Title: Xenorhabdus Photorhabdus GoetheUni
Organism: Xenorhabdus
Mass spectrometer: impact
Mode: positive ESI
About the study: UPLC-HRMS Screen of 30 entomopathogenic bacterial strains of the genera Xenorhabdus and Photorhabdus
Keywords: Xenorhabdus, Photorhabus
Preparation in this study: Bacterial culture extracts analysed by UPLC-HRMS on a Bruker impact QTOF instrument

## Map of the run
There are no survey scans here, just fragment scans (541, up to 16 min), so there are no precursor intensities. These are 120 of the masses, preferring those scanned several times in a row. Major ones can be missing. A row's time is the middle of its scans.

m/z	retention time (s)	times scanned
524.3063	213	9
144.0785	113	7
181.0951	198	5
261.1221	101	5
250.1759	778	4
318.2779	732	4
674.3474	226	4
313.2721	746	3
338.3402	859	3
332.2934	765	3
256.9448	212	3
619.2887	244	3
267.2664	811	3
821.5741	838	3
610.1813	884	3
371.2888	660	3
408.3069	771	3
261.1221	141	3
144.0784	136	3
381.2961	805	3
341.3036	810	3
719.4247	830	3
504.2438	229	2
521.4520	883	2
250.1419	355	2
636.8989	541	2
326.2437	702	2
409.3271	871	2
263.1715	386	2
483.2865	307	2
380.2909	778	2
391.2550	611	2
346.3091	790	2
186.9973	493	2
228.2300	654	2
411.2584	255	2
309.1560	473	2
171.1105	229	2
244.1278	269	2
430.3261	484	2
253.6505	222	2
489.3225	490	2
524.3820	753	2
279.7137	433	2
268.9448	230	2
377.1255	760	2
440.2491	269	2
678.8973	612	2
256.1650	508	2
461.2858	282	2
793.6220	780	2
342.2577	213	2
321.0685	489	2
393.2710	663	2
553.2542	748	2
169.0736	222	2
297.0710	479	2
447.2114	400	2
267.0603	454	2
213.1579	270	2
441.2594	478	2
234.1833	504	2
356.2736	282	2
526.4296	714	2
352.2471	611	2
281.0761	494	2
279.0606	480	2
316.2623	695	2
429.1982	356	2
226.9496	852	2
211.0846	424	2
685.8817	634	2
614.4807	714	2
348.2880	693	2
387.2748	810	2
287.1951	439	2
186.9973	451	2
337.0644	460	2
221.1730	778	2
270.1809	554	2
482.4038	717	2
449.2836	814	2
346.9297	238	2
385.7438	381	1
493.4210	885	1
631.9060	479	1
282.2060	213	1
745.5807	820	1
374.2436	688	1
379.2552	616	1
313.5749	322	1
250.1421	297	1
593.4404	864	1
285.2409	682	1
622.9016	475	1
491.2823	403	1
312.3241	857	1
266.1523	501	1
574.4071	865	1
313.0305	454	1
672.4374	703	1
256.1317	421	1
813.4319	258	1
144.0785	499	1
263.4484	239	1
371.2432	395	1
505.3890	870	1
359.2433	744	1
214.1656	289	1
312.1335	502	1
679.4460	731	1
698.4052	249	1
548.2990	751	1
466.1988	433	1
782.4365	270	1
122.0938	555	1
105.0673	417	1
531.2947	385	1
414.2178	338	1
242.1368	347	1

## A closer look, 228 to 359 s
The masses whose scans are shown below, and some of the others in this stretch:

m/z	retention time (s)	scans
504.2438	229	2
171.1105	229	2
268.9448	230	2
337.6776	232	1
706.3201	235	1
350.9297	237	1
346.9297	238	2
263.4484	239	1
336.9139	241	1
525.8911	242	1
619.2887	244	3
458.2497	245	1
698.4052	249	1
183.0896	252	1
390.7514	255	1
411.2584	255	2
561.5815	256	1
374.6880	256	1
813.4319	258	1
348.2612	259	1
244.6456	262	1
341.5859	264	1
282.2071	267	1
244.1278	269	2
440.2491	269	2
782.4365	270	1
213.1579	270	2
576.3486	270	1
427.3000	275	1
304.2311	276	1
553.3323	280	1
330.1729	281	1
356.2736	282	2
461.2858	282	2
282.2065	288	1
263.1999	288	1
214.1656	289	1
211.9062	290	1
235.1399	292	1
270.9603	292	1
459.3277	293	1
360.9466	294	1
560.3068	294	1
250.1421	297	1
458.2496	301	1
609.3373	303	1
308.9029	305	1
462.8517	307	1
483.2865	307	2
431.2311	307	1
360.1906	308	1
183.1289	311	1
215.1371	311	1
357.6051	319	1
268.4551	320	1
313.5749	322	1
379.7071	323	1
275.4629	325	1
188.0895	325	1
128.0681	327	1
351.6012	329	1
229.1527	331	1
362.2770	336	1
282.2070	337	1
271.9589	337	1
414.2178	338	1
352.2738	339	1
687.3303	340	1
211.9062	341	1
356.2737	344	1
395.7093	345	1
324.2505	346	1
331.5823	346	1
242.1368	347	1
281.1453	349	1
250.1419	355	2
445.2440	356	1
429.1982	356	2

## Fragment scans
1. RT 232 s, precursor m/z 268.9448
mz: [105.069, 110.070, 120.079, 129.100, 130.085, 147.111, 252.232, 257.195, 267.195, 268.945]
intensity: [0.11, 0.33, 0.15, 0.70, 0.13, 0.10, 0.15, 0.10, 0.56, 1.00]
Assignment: No formula scored well. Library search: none.

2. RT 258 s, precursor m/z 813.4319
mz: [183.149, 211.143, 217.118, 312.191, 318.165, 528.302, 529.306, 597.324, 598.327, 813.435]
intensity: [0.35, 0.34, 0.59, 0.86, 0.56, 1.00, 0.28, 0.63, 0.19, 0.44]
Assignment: Likely formula C36H60N8O13 ([M+H]+, ion C36H61N8O13+). (p = 0.93).
Fragment ions:
  183.149 C10H19N2O+
  211.143 C11H19N2O2+
  813.435 C36H61N8O13+ precursor

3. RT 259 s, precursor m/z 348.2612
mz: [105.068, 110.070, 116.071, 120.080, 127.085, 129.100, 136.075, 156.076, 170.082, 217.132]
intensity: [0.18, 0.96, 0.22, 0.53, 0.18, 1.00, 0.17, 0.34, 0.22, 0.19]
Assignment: Fragments with one fitting formula: 116.071 C5H10NO2+. Ranked ion formulas (unconfirmed): C20H34N3O2+ 0.16. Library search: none.

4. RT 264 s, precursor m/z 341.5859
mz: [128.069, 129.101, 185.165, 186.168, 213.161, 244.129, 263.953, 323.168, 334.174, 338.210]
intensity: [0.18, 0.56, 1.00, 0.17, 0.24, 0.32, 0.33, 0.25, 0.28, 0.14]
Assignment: No formula scored well. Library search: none.

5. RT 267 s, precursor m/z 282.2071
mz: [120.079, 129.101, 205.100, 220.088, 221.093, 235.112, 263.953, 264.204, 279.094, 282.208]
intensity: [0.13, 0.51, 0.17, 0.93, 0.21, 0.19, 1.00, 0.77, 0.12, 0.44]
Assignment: No formula scored well. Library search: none.

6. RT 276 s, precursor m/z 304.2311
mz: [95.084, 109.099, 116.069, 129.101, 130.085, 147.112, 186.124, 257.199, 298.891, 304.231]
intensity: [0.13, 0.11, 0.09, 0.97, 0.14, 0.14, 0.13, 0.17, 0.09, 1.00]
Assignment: Fragments with one fitting formula: 116.069 C5H10NO2+. No formula scored well. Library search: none.

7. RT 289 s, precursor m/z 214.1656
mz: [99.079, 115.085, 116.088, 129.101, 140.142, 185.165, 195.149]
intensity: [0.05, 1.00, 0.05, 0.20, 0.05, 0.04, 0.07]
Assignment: Fragments with one fitting formula: 140.142 C9H18N+, 115.085 C5H11N2O+. No formula scored well. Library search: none.

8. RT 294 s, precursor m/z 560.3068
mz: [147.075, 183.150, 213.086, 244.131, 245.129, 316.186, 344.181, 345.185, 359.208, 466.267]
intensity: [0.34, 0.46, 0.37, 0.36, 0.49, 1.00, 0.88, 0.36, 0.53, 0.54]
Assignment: Likely formula C28H41N5O7 ([M+H]+, ion C28H42N5O7+). (p = 0.89). Likely class: Polypeptides. This scan alone may not settle the call.
Ranked candidates for C28H41N5O7 [M+H]+:
  0.10 CCC(C)C(NC(=O)C1CCCN1C(=O)C(Cc1ccccc1)NC(=O)C1CCCN1)C(=O)NC(CO)C(=O)O (in silico)
  0.90 not listed
Fragment ions:
  147.075 C5H11N2O3+
  213.086 C9H13N2O4+
  244.131 C15H18NO2+
  359.208 C19H27N4O3+
  466.267 C27H36N3O4+ loss of CH6N2O3

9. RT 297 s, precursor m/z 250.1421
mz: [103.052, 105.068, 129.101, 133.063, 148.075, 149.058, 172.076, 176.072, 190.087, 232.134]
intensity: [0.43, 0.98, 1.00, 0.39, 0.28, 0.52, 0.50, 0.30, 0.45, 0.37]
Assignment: Tentative composition C14H20NO3+. (p = 0.83).
Fragment ions:
  103.052 C8H7+
  105.068 C8H9+
  133.063 C9H9O+
  148.075 C9H10NO+
  149.058 C9H9O2+
  172.076 C11H10NO+

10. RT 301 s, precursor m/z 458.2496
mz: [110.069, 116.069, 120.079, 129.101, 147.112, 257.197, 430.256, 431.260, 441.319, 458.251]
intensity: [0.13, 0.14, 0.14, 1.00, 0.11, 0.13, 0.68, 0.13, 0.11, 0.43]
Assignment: Tentative composition C22H32N7O4+. This scan alone may not settle the call. (p = 0.70).
Fragment ions:
  110.069 C5H8N3+
  116.069 C5H10NO2+
  120.079 C8H10N+
  129.101 C6H13N2O+
  147.112 C6H15N2O2+
  430.256 C21H32N7O3+ loss of CO
  458.251 C22H32N7O4+ precursor

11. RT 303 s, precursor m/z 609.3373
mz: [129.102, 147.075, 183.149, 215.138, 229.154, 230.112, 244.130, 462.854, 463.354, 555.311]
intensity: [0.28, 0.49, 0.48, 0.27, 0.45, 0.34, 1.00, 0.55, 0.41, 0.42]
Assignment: No formula scored well. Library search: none.

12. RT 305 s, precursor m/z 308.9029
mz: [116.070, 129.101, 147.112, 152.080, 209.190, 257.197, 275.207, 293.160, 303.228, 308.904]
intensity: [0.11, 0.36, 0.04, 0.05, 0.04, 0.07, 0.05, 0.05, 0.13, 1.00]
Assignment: No formula scored well. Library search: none.

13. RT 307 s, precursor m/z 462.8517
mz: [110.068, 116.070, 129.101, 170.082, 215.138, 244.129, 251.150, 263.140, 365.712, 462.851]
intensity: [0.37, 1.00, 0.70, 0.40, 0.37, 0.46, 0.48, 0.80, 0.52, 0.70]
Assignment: Fragments with one fitting formula: 116.070 C5H10NO2+. No formula scored well. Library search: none.

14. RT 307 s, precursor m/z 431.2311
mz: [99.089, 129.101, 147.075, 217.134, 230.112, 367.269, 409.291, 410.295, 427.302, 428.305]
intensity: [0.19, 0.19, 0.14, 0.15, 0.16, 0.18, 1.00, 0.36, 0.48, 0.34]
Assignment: Fragments with one fitting formula: 99.089 C5H11N2+. No formula scored well. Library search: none.

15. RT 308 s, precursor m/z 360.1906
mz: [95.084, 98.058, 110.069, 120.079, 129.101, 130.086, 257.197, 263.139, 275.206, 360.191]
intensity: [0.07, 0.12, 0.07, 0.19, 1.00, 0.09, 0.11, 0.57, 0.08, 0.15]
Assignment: Likely formula C19H25N3O4 ([M+H]+, ion C19H26N3O4+). This scan alone may not settle the call. (p = 0.70).
Ranked candidates for C19H25N3O4 [M+H]+:
  0.25 Pro-Pro-Phe, O=C(O)C(Cc1ccccc1)NC(=O)C1CCCN1C(=O)C1CCCN1
  0.06 Pro-Phe-Pro, O=C(NC(Cc1ccccc1)C(=O)N1CCCC1C(=O)O)C1CCCN1
  0.04 Phe-Pro-Pro, NC(Cc1ccccc1)C(=O)N1CCCC1C(=O)N1CCCC1C(=O)O
  0.65 not listed
Fragment ions:
  95.084 C7H11+
  98.058 C5H8NO+
  110.069 C5H8N3+
  120.079 C8H10N+
  129.101 C6H13N2O+
  130.086 C6H12NO2+
  257.197 C17H25N2+
  360.191 C19H26N3O4+ precursor

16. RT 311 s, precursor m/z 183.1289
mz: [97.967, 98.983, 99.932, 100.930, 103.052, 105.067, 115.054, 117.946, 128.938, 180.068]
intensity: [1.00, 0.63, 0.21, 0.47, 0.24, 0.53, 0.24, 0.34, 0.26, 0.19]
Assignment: No formula scored well. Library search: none.

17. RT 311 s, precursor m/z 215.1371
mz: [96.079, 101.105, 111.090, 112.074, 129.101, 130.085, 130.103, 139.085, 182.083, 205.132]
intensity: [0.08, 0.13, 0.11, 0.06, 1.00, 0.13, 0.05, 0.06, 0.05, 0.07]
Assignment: Fragments with one fitting formula: 101.105 C5H13N2+. Ranked ion formulas (unconfirmed): C10H19N2O3+ 0.27. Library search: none.

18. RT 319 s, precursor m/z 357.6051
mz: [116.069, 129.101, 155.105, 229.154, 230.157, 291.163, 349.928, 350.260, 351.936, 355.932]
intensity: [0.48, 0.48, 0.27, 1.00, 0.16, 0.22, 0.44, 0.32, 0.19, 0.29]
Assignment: Fragments with one fitting formula: 116.069 C5H10NO2+. No formula scored well. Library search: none.

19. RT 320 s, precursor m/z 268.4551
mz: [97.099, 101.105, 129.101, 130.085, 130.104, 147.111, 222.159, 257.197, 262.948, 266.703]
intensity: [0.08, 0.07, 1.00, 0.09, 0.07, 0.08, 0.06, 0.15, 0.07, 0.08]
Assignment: No formula scored well. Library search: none.

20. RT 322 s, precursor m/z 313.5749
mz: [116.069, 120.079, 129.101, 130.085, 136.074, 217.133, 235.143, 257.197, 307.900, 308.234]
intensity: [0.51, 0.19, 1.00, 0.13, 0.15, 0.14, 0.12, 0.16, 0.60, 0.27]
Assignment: No formula scored well. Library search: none.

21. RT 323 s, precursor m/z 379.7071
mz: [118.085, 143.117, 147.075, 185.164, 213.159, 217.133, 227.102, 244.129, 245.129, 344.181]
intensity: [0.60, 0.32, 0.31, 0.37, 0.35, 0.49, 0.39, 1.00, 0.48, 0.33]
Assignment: Fragments with one fitting formula: 118.085 C5H12NO2+. No formula scored well. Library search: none.

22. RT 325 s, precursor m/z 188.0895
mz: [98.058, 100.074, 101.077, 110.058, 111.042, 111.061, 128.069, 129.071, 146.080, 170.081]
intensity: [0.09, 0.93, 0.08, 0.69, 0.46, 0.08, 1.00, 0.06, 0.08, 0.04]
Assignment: Ion formula C8H14NO4+; adduct and structure open. (p = 1.00).
Fragment ions:
  98.058 C5H8NO+ loss of C3H6O3
  100.074 C5H10NO+ loss of C3H4O3
  110.058 C6H8NO+ loss of C2H6O3
  111.042 C6H7O2+ loss of C2H7NO2
  128.069 C6H10NO2+ loss of C2H4O2
  146.080 C6H12NO3+ loss of C2H2O
  170.081 C8H12NO3+ loss of H2O

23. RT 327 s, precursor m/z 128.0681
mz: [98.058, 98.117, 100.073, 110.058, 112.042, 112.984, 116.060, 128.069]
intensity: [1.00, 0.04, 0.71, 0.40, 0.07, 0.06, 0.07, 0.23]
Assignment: Likely formula C6H9NO2 ([M+H]+, ion C6H10NO2+). (p = 0.82).
Fragment ions:
  98.058 C5H8NO+ loss of CH2O
  100.073 C5H10NO+ loss of CO
  110.058 C6H8NO+ loss of H2O
  128.069 C6H10NO2+ precursor

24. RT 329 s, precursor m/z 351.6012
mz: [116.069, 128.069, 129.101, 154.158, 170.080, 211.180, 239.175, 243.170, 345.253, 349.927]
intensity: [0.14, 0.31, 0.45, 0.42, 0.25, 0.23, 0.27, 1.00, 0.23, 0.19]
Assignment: Fragments with one fitting formula: 116.069 C5H10NO2+. No formula scored well. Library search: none.

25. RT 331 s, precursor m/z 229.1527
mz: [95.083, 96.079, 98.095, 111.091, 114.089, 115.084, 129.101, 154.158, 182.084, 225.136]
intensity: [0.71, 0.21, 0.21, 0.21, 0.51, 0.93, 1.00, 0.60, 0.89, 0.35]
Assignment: Ion formula C11H21N2O3+; adduct and structure open. This scan alone may not settle the call. (p = 0.92).
Fragment ions:
  95.083 C7H11+
  96.079 C6H10N+
  98.095 C6H12N+
  111.091 C6H11N2+
  114.089 C6H12NO+
  115.084 C5H11N2O+
  129.101 C6H13N2O+
  154.158 C10H20N+ loss of CHNO3

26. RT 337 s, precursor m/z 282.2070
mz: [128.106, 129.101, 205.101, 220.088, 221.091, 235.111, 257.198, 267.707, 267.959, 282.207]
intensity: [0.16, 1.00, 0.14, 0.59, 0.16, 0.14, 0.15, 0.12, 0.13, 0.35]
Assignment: No formula scored well. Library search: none.

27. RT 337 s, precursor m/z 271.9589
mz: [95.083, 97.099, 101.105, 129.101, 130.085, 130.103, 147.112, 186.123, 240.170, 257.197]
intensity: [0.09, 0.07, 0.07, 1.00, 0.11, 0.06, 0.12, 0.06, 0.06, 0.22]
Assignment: No formula scored well. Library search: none.

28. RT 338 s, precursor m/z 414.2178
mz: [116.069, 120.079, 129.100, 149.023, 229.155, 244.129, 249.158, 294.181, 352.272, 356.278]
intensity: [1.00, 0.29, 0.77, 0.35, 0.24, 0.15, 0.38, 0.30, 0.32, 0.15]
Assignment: Fragments with one fitting formula: 116.069 C5H10NO2+. Ranked ion formulas (unconfirmed): C23H32N3O2S+ 0.12. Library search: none.

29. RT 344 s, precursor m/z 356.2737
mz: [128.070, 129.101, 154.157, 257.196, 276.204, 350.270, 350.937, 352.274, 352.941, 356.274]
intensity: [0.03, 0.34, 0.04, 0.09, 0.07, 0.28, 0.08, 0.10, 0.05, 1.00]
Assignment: Fragments with one fitting formula: 154.157 C10H20N+. No formula scored well. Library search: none.

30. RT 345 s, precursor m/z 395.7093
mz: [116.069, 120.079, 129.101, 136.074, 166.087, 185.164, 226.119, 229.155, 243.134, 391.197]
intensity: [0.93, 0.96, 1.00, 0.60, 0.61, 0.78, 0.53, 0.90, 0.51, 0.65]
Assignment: Fragments with one fitting formula: 116.069 C5H10NO2+. No formula scored well. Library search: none.

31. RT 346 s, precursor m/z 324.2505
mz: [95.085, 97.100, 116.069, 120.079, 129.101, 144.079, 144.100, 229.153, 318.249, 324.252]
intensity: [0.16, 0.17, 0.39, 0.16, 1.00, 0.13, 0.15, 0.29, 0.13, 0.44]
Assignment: Fragments with one fitting formula: 116.069 C5H10NO2+, 97.100 C7H13+. No formula scored well. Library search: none.

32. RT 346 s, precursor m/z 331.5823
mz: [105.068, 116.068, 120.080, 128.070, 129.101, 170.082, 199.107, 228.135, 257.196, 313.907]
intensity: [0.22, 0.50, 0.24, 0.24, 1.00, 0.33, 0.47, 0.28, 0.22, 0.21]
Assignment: Fragments with one fitting formula: 120.080 C8H10N+, 116.068 C5H10NO2+. Possible markers: 120.080 (phenylalanine immonium). No formula scored well. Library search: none.

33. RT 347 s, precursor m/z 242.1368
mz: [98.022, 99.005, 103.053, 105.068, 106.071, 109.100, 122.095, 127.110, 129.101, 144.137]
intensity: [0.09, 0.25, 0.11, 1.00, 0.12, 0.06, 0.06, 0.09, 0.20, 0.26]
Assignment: Likely formula C12H19NO4 ([M+H]+, ion C12H20NO4+). (p = 0.71).
Fragment ions:
  98.022 C4H4NO2+
  99.005 C4H3O3+
  103.053 C8H7+
  105.068 C8H9+
  109.100 C8H13+
  122.095 C8H12N+
  127.110 C8H15O+
  144.137 C8H18NO+ loss of C4H2O3

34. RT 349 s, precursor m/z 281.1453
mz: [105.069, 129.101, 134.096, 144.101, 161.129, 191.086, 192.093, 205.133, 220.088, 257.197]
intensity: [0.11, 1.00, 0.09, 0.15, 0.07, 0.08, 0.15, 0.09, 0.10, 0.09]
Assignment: Likely formula C12H22N2O4 ([M+Na]+, ion C12H22N2NaO4+). Another ion of the same compound would help confirm this. (p = 0.80).
Fragment ions:
  105.069 C8H9+
  129.101 C6H13N2O+
  134.096 C9H12N+
  144.101 C7H14NO2+
  205.133 C12H17N2O+

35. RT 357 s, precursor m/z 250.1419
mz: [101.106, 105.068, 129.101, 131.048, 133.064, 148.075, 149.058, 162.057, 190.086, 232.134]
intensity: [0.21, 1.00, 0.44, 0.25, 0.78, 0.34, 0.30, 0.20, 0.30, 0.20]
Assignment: Ion formula C14H20NO3+; adduct and structure open. (p = 0.92).
Fragment ions:
  105.068 C8H9+
  131.048 C9H7O+
  133.064 C9H9O+
  148.075 C9H10NO+
  149.058 C9H9O2+
  190.086 C11H12NO2+ loss of C3H8O

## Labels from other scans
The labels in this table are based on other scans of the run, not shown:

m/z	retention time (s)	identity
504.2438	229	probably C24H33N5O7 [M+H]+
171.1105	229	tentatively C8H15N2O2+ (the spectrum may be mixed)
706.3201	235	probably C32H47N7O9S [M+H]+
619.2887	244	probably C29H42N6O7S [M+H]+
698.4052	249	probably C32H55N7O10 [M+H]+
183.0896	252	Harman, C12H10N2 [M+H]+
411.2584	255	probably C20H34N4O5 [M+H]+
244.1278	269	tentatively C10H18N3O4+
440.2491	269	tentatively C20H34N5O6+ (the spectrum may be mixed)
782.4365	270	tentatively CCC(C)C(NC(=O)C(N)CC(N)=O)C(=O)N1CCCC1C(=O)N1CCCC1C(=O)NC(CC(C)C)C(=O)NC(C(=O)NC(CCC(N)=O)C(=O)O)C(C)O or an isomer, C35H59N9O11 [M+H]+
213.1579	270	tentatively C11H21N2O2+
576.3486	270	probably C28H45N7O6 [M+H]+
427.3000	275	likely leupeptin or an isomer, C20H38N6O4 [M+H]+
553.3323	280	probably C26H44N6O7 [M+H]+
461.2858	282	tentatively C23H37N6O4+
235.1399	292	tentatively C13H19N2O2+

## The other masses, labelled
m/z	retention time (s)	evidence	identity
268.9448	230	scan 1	unlabelled
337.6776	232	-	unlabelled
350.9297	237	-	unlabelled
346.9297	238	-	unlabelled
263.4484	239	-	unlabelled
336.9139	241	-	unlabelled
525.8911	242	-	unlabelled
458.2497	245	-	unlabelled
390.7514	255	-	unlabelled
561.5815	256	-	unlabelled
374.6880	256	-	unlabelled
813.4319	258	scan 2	probably C36H60N8O13 [M+H]+
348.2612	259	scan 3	unlabelled
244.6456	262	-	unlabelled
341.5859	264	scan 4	unlabelled
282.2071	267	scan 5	unlabelled
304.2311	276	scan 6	unlabelled
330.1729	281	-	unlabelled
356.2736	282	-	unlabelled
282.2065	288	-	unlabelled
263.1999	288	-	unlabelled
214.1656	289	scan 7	unlabelled
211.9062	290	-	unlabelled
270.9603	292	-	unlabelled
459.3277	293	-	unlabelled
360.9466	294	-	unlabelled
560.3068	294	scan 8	probably C28H41N5O7 [M+H]+
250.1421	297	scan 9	tentatively C14H20NO3+
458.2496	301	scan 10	tentatively C22H32N7O4+
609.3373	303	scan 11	unlabelled
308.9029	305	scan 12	unlabelled
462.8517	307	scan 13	unlabelled
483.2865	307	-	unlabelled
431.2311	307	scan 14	unlabelled
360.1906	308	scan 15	probably C19H25N3O4 [M+H]+
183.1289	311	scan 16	unlabelled
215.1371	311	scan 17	unlabelled
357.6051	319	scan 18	unlabelled
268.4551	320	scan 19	unlabelled
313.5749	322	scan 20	unlabelled
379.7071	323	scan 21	unlabelled
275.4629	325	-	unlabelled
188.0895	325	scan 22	C8H14NO4+
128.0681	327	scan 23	probably C6H9NO2 [M+H]+
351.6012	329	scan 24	unlabelled
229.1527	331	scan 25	probably C11H21N2O3+
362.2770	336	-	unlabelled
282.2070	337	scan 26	unlabelled
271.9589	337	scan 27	unlabelled
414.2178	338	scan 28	unlabelled
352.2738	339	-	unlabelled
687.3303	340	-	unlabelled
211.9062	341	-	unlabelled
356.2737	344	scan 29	unlabelled
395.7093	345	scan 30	unlabelled
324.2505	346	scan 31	unlabelled
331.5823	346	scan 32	unlabelled
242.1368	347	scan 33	probably C12H19NO4 [M+H]+
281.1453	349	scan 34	probably C12H22N2O4 [M+Na]+
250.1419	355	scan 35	C14H20NO3+
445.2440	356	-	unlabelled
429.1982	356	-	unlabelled